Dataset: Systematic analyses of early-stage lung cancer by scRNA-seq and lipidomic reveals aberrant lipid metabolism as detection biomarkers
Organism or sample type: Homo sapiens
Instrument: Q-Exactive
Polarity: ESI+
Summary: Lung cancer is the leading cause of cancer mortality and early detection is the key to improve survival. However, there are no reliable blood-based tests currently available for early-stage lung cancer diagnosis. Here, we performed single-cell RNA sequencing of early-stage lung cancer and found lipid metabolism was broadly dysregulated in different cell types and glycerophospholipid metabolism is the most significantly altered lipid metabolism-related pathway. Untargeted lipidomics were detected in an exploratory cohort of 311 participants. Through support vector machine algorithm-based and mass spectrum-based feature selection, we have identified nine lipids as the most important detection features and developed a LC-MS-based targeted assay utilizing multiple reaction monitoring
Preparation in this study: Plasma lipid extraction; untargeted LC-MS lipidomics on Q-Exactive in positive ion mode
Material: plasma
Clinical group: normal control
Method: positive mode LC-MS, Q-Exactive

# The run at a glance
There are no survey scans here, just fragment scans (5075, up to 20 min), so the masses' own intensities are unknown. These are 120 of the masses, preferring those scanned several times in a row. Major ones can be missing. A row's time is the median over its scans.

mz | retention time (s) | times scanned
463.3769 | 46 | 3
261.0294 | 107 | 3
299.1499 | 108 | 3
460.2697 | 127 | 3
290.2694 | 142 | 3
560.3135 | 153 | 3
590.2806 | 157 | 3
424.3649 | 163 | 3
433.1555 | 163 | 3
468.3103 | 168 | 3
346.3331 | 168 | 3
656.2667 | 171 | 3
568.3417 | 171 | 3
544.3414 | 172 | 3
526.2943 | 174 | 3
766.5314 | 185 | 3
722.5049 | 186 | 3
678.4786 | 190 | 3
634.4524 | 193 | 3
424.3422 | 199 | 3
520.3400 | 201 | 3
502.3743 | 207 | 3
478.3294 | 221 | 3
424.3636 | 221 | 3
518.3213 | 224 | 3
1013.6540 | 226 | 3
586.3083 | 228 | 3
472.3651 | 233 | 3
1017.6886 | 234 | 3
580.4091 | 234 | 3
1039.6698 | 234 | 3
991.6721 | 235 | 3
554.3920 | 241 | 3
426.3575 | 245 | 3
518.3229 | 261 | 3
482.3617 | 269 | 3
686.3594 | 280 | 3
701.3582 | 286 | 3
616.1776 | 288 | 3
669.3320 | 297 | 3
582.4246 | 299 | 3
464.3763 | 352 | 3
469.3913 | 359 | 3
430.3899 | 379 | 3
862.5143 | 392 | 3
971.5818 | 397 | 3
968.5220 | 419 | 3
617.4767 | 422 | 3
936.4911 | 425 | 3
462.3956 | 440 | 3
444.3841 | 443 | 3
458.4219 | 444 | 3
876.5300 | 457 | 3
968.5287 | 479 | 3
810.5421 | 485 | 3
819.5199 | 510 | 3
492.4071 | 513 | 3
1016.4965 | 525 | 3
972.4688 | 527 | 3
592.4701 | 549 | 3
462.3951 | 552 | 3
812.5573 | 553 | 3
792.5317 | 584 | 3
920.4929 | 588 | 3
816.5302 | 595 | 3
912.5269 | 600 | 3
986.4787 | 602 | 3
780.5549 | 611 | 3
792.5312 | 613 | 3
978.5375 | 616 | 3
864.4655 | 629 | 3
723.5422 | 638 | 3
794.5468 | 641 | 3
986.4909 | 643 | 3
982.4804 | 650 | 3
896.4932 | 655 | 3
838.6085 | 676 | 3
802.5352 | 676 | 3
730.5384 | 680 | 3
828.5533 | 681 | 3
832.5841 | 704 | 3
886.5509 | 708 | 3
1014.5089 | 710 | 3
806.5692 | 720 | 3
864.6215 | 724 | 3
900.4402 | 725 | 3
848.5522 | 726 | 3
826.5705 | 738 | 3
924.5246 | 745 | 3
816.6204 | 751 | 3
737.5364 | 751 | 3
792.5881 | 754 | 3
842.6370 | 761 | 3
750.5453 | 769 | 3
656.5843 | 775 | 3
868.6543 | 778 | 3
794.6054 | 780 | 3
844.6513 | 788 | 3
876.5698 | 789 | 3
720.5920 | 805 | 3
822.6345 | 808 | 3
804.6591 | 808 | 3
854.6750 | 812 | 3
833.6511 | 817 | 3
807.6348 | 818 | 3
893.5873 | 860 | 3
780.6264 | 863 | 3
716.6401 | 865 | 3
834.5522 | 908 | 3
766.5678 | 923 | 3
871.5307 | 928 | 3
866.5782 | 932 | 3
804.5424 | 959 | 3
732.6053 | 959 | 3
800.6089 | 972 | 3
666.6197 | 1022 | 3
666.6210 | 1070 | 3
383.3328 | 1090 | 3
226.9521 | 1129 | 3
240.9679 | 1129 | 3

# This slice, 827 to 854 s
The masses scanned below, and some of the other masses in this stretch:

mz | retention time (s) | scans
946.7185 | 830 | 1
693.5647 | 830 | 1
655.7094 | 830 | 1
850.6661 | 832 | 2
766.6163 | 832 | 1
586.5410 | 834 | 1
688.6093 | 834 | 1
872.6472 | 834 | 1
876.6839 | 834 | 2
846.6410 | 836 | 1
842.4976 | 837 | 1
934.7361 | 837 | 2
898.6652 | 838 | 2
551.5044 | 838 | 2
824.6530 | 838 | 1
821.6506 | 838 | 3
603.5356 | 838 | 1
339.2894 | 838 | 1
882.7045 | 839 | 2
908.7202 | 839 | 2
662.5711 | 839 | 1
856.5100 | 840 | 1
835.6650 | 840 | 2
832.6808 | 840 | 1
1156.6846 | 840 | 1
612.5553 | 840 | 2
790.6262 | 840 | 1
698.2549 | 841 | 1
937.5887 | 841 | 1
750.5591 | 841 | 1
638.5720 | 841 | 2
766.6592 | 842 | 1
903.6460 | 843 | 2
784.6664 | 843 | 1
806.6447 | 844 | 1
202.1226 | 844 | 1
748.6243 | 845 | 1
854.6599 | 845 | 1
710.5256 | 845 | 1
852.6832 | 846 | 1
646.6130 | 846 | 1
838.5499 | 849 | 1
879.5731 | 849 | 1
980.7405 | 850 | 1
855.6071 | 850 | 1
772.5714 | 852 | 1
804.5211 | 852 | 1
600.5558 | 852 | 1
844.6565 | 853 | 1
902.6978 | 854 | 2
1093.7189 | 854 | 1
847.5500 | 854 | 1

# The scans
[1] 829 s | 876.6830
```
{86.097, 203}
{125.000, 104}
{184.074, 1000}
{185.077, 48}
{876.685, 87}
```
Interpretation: Lipid PC O-44:6 (C52H94NO7P, [M+H]+); chains and positions are not fixed. Confidence 0.98.
Annotated peaks: 876.685 C52H95NO7P+ precursor; 184.074 C5H15NO4P+; 125.000 C2H6O4P+; 86.097 C5H12N+

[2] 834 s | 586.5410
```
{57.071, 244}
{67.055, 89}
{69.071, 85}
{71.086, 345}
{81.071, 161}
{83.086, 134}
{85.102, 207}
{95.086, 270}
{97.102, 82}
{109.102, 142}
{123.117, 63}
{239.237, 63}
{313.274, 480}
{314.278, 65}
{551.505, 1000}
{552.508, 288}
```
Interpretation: [M+NH4]+ of DG 16:0_16:0, C35H68O5 (rule-based lipid annotation). Branching and the place of the chain on the backbone are not determined.
Annotated peaks: 551.505 C35H67O4+ (loss of H2O + NH3); 313.274 C19H37O3+; 239.237 C16H31O+; 123.117 C9H15+; 109.102 C8H13+; 97.102 C7H13+; 95.086 C7H11+; 85.102 C6H13+; 83.086 C6H11+; 81.071 C6H9+; 71.086 C5H11+; 69.071 C5H9+; 67.055 C5H7+; 57.071 C4H9+

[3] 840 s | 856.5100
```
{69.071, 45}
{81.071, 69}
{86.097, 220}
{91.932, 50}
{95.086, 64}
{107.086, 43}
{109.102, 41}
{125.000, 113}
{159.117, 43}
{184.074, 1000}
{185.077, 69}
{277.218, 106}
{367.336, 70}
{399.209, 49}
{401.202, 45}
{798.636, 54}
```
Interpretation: Low-mass fragments fit 95.086 C7H11+, 86.097 C5H12N+, 81.071 C6H9+. No formula scored well. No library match.

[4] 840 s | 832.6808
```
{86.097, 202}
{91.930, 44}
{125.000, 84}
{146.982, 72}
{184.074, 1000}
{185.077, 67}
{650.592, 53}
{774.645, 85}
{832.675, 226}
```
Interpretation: Lipid PC 39:0 (C47H94NO8P, [M+H]+); chains and positions are not fixed. Confidence 0.97.
Annotated peaks: 832.675 C47H95NO8P+ precursor; 774.645 C44H89NO7P+ (loss of C3H6O); 184.074 C5H15NO4P+; 125.000 C2H6O4P+; 86.097 C5H12N+

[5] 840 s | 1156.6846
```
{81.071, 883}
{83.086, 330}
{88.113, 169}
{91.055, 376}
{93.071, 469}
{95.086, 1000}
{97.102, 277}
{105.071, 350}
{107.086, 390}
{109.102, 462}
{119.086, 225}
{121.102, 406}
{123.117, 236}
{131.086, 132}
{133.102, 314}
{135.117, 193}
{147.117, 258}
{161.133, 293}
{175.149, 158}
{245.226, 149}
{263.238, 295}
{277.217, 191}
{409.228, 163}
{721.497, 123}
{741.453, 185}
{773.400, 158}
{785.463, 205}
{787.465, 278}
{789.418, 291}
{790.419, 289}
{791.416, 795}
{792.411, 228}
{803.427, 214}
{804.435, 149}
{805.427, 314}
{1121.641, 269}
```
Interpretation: Low-mass fragments fit 133.102 C10H13+, 131.086 C10H11+, 123.117 C9H15+, 121.102 C9H13+, 119.086 C9H11+, 109.102 C8H13+, 107.086 C8H11+, 105.071 C8H9+, 97.102 C7H13+, 95.086 C7H11+, 93.071 C7H9+, 91.055 C7H7+, 88.113 C5H14N+, 83.086 C6H11+, 81.071 C6H9+. No formula scored well. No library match.

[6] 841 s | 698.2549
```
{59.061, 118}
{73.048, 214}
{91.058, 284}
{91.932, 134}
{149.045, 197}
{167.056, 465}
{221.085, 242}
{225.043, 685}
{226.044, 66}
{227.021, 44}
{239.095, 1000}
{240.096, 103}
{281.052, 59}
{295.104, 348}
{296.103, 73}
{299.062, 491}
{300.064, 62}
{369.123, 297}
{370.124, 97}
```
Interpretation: Reads as siloxane background ion. Confidence 0.95.

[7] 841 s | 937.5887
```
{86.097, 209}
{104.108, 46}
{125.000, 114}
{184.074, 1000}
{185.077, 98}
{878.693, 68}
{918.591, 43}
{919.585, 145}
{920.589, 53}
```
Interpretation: Ion formula probably C50H86N2O12P+. Confidence 0.61. Class: Glycerophospholipids.
Annotated peaks: 919.585 C50H84N2O11P+ (loss of H2O); 184.074 C5H15NO4P+; 125.000 C2H6O4P+; 104.108 C5H14NO+; 86.097 C5H12N+

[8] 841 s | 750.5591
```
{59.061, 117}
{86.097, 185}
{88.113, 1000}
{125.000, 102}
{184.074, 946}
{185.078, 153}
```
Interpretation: Low-mass fragments fit 88.113 C5H14N+, 86.097 C5H12N+, 59.061 C2H7N2+. No formula scored well. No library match.

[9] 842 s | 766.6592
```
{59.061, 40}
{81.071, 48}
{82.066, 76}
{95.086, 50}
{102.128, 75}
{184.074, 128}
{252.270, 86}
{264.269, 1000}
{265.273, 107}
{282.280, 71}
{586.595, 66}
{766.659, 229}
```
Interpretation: A weak lead: HexCer 40:1;O2, C46H89NO8, [M+H-H2O]+. Confidence 0.54.
Annotated peaks: 766.659 C46H88NO7+ precursor; 586.595 C40H76NO+; 282.280 C18H36NO+; 264.269 C18H34N+; 252.270 C17H34N+; 102.128 C6H16N+; 95.086 C7H11+; 82.066 C5H8N+; 81.071 C6H9+

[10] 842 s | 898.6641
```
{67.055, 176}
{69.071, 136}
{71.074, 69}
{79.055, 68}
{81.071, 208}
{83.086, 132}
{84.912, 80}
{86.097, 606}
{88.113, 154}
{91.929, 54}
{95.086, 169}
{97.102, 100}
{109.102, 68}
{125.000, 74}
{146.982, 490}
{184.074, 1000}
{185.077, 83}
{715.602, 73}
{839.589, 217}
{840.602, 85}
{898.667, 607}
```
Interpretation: This mass peaks at the same time as that of scan 1, and together they fit one molecule, C52H94NO7P, as [M+H]+ there and [M+Na]+ here. That would make the ion C52H94NNaO7P+.
Annotated peaks: 898.667 C52H94NNaO7P+ precursor; 146.982 C2H5NaO4P+; 109.102 C8H13+; 97.102 C7H13+; 95.086 C7H11+; 88.113 C5H14N+; 86.097 C5H12N+; 83.086 C6H11+; 81.071 C6H9+; 79.055 C6H7+; 69.071 C5H9+; 67.055 C5H7+

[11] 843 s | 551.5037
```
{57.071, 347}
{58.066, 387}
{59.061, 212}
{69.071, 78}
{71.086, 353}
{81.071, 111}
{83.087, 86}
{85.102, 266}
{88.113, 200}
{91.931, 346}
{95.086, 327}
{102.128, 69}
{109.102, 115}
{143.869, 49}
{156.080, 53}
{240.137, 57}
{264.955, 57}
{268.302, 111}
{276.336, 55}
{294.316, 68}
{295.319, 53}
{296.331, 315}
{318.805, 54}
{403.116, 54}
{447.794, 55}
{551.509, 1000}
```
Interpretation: Elutes with scan 2, and the two masses fit one molecule, C35H68O5, as [M+NH4]+ there and [M+H-H2O]+ here. So this ion is probably C35H67O4+.

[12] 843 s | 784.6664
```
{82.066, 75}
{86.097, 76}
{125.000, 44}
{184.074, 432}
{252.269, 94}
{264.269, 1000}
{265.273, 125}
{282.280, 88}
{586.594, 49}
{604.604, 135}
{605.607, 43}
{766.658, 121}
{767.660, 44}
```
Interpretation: Comes out with scan 9, and together they fit one molecule, C46H89NO8, as [M+H-H2O]+ there and [M+H]+ here. HexCer 18:1;O2/22:0, C46H89NO8, [M+H]+; hexosylceramide by its class-specific fragments.
Annotated peaks: 766.658 C46H88NO7+ (loss of H2O); 604.604 C40H78NO2+; 586.594 C40H76NO+; 282.280 C18H36NO+; 264.269 C18H34N+; 252.269 C17H34N+; 82.066 C5H8N+

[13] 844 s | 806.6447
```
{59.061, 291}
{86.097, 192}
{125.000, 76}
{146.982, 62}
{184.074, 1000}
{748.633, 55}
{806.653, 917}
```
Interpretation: Comes out with scan 12, and together they fit one molecule, C46H89NO8, as [M+H]+ there and [M+Na]+ here. From this scan alone: Ion formula probably C48H89NO6P+. Another ion of the same compound would help confirm this. Confidence 0.67.
Annotated peaks: 806.653 C48H89NO6P+ precursor; 184.074 C5H15NO4P+; 125.000 C2H6O4P+; 86.097 C5H12N+

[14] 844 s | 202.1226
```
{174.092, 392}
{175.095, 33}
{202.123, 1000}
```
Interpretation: Tentatively 6-ethoxy-2,4-dimethylquinoline, CCOc1ccc2nc(C)cc(C)c2c1 (C13H15NO, [M+H]+). Confidence 0.67.
Chance of each structure for C13H15NO [M+H]+: 6-ethoxy-2,4-dimethylquinoline, CCOc1ccc2nc(C)cc(C)c2c1 (0.67); none of these (0.33)
Annotated peaks: 202.123 C13H16NO+ precursor; 174.092 C11H12NO+ (loss of C2H4)

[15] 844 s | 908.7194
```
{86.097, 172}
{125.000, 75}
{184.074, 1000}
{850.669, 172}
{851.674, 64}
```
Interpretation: Ion formula probably C53H99NO8P+.
Annotated peaks: 850.669 C50H93NO7P+ (loss of C3H6O); 184.074 C5H15NO4P+; 125.000 C2H6O4P+; 86.097 C5H12N+

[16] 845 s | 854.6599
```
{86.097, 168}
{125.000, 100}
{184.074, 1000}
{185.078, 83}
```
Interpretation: Ion formula probably C49H93NO8P+. Confidence 0.85.
Annotated peaks: 184.074 C5H15NO4P+; 125.000 C2H6O4P+; 86.097 C5H12N+

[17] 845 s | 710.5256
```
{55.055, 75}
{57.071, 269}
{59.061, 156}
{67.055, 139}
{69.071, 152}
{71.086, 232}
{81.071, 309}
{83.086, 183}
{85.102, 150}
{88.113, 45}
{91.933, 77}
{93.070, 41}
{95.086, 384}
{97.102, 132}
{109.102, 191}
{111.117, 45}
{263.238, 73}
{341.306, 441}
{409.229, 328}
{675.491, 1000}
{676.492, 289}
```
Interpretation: Neutral losses: H2O + NH3 to 675.491. Low-mass fragments fit 109.102 C8H13+, 97.102 C7H13+, 95.086 C7H11+, 85.102 C6H13+, 83.086 C6H11+, 81.071 C6H9+, 71.086 C5H11+, 69.071 C5H9+, 67.055 C5H7+, 59.061 C2H7N2+, 57.071 C4H9+, 55.055 C4H7+. No formula scored well. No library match.

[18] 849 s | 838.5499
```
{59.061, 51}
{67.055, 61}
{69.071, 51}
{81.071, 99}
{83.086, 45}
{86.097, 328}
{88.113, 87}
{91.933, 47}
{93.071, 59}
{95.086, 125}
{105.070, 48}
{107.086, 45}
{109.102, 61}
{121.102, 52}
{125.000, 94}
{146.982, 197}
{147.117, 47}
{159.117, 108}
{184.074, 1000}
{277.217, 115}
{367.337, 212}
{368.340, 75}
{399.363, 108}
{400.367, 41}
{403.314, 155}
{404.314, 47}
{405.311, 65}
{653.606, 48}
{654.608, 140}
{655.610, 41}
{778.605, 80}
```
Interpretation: Low-mass fragments fit 121.102 C9H13+, 109.102 C8H13+, 95.086 C7H11+, 93.071 C7H9+, 88.113 C5H14N+, 86.097 C5H12N+, 81.071 C6H9+, 69.071 C5H9+, 67.055 C5H7+, 59.061 C2H7N2+. No formula scored well. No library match.

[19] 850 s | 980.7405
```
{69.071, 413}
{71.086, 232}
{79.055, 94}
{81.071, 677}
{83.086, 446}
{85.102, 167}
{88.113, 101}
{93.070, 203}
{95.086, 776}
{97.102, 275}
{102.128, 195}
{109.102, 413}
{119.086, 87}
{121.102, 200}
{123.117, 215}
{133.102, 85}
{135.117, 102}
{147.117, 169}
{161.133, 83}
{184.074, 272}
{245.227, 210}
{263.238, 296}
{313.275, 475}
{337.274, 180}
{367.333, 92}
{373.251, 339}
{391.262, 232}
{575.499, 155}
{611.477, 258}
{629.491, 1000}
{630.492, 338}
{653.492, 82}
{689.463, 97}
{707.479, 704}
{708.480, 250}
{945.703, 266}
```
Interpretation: Neutral losses: H2O + NH3 to 945.703. Low-mass fragments fit 133.102 C10H13+, 123.117 C9H15+, 121.102 C9H13+, 119.086 C9H11+, 109.102 C8H13+, 102.128 C6H16N+, 97.102 C7H13+, 95.086 C7H11+, 93.070 C7H9+, 88.113 C5H14N+, 85.102 C6H13+, 83.086 C6H11+, 81.071 C6H9+, 79.055 C6H7+, 71.086 C5H11+, 69.071 C5H9+. No formula scored well. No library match.

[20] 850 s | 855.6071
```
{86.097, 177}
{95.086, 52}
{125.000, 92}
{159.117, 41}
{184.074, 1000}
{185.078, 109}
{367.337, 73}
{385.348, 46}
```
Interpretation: Low-mass fragments fit 95.086 C7H11+, 86.097 C5H12N+. No formula scored well. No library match.

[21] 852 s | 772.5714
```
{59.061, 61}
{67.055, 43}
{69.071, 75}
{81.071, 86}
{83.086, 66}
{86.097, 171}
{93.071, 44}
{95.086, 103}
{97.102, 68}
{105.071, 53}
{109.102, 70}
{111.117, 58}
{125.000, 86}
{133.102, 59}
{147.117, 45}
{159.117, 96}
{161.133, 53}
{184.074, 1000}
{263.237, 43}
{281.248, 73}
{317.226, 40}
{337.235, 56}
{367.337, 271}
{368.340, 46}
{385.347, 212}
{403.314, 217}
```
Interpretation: Low-mass fragments fit 161.133 C12H17+, 159.117 C12H15+, 133.102 C10H13+, 111.117 C8H15+, 109.102 C8H13+, 105.071 C8H9+, 97.102 C7H13+, 95.086 C7H11+, 86.097 C5H12N+, 83.086 C6H11+, 81.071 C6H9+, 69.071 C5H9+, 59.061 C2H7N2+. No formula scored well. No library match.

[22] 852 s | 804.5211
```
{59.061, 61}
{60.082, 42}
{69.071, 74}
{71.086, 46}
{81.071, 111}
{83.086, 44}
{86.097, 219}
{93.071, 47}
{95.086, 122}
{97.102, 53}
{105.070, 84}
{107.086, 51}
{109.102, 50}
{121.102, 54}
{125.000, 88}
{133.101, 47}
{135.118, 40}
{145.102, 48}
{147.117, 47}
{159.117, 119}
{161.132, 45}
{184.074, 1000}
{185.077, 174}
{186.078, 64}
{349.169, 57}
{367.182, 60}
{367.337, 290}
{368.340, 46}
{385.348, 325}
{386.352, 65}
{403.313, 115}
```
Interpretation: Low-mass fragments fit 121.102 C9H13+, 109.102 C8H13+, 107.086 C8H11+, 105.070 C8H9+, 97.102 C7H13+, 95.086 C7H11+, 86.097 C5H12N+, 81.071 C6H9+, 69.071 C5H9+, 59.061 C2H7N2+. No formula scored well. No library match.

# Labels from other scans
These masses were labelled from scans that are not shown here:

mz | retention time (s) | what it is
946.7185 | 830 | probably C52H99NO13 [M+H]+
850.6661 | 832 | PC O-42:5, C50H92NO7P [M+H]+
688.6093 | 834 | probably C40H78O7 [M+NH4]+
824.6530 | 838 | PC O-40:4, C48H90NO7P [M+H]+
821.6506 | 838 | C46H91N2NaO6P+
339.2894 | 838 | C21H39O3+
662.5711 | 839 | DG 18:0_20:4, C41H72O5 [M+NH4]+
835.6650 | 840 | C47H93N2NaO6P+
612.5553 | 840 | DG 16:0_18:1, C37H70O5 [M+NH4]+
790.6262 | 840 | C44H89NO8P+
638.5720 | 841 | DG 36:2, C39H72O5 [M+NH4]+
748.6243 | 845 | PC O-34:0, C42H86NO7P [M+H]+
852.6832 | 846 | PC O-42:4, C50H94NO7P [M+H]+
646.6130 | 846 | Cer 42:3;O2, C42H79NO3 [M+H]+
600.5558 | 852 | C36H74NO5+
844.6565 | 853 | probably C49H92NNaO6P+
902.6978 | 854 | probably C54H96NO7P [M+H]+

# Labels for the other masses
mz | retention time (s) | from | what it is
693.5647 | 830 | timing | probably [M+Na]+ of the molecule that gives 688.6093 (C40H78O7)
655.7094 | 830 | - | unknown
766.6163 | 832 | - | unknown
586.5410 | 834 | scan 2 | DG 16:0_16:0, C35H68O5 [M+NH4]+
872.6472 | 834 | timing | probably [M+Na]+ of the molecule that gives 850.6661 (PC O-42:5)
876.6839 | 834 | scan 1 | PC O-44:6, C52H94NO7P [M+H]+
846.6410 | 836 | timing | probably [M+Na]+ of the molecule that gives 824.6530 (PC O-40:4)
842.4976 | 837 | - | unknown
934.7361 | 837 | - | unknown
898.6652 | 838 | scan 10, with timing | probably [M+Na]+ of the molecule that gives 876.6839 (PC O-44:6)
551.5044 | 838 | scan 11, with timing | probably [M+H-H2O]+ of the molecule that gives 586.5410 (DG 16:0_16:0)
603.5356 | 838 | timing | probably [M+H-H2O]+ of the molecule that gives 638.5720 (DG 36:2)
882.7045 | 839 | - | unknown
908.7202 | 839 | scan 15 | tentatively C53H99NO8P+
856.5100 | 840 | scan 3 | unknown
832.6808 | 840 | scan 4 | PC 39:0, C47H94NO8P [M+H]+
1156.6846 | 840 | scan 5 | unknown
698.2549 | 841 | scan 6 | probably a siloxane background ion
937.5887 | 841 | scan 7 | tentatively C50H86N2O12P+
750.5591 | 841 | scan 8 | unknown
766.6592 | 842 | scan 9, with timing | probably [M+H-H2O]+ of the molecule that gives 784.6664 (HexCer 18:1;O2/22:0)
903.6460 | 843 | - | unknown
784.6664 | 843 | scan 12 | HexCer 18:1;O2/22:0, C46H89NO8 [M+H]+
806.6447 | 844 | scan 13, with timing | tentatively C48H89NO6P+, though it may just be [M+Na]+ of the molecule that gives 784.6664 (HexCer 18:1;O2/22:0)
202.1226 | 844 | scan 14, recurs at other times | tentatively 6-ethoxy-2,4-dimethylquinoline, C13H15NO [M+H]+ (perhaps background, or a peak's tail)
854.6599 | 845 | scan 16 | tentatively C49H93NO8P+
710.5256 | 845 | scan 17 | unknown
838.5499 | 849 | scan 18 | unknown
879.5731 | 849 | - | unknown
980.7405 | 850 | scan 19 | unknown
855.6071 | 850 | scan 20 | unknown
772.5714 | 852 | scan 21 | unknown
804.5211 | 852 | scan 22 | unknown
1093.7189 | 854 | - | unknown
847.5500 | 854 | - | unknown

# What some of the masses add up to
- At 832 s, 2 masses probably come from one molecule, PC O-42:5 (C50H92NO7P): 850.6661 [M+H]+ and 872.6472 [M+Na]+.
- At 834 s, 2 masses probably come from one molecule, DG 16:0_16:0 (C35H68O5): 586.5410 [M+NH4]+ and 551.5044 [M+H-H2O]+.
- At 834 s, 2 masses probably come from one molecule, C40H78O7: 688.6093 [M+NH4]+ and 693.5647 [M+Na]+.
- At 834 s, 2 masses probably come from one molecule, PC O-44:6 (C52H94NO7P): 876.6839 [M+H]+ and 898.6652 [M+Na]+.
- At 838 s, 2 masses probably come from one molecule, PC O-40:4 (C48H90NO7P): 824.6530 [M+H]+ and 846.6410 [M+Na]+.
- At 841 s, 2 masses probably come from one molecule, DG 36:2 (C39H72O5): 638.5720 [M+NH4]+ and 603.5356 [M+H-H2O]+.
- At 843 s, 2 masses probably come from one molecule, HexCer 18:1;O2/22:0 (C46H89NO8): 784.6664 [M+H]+ and 766.6592 [M+H-H2O]+.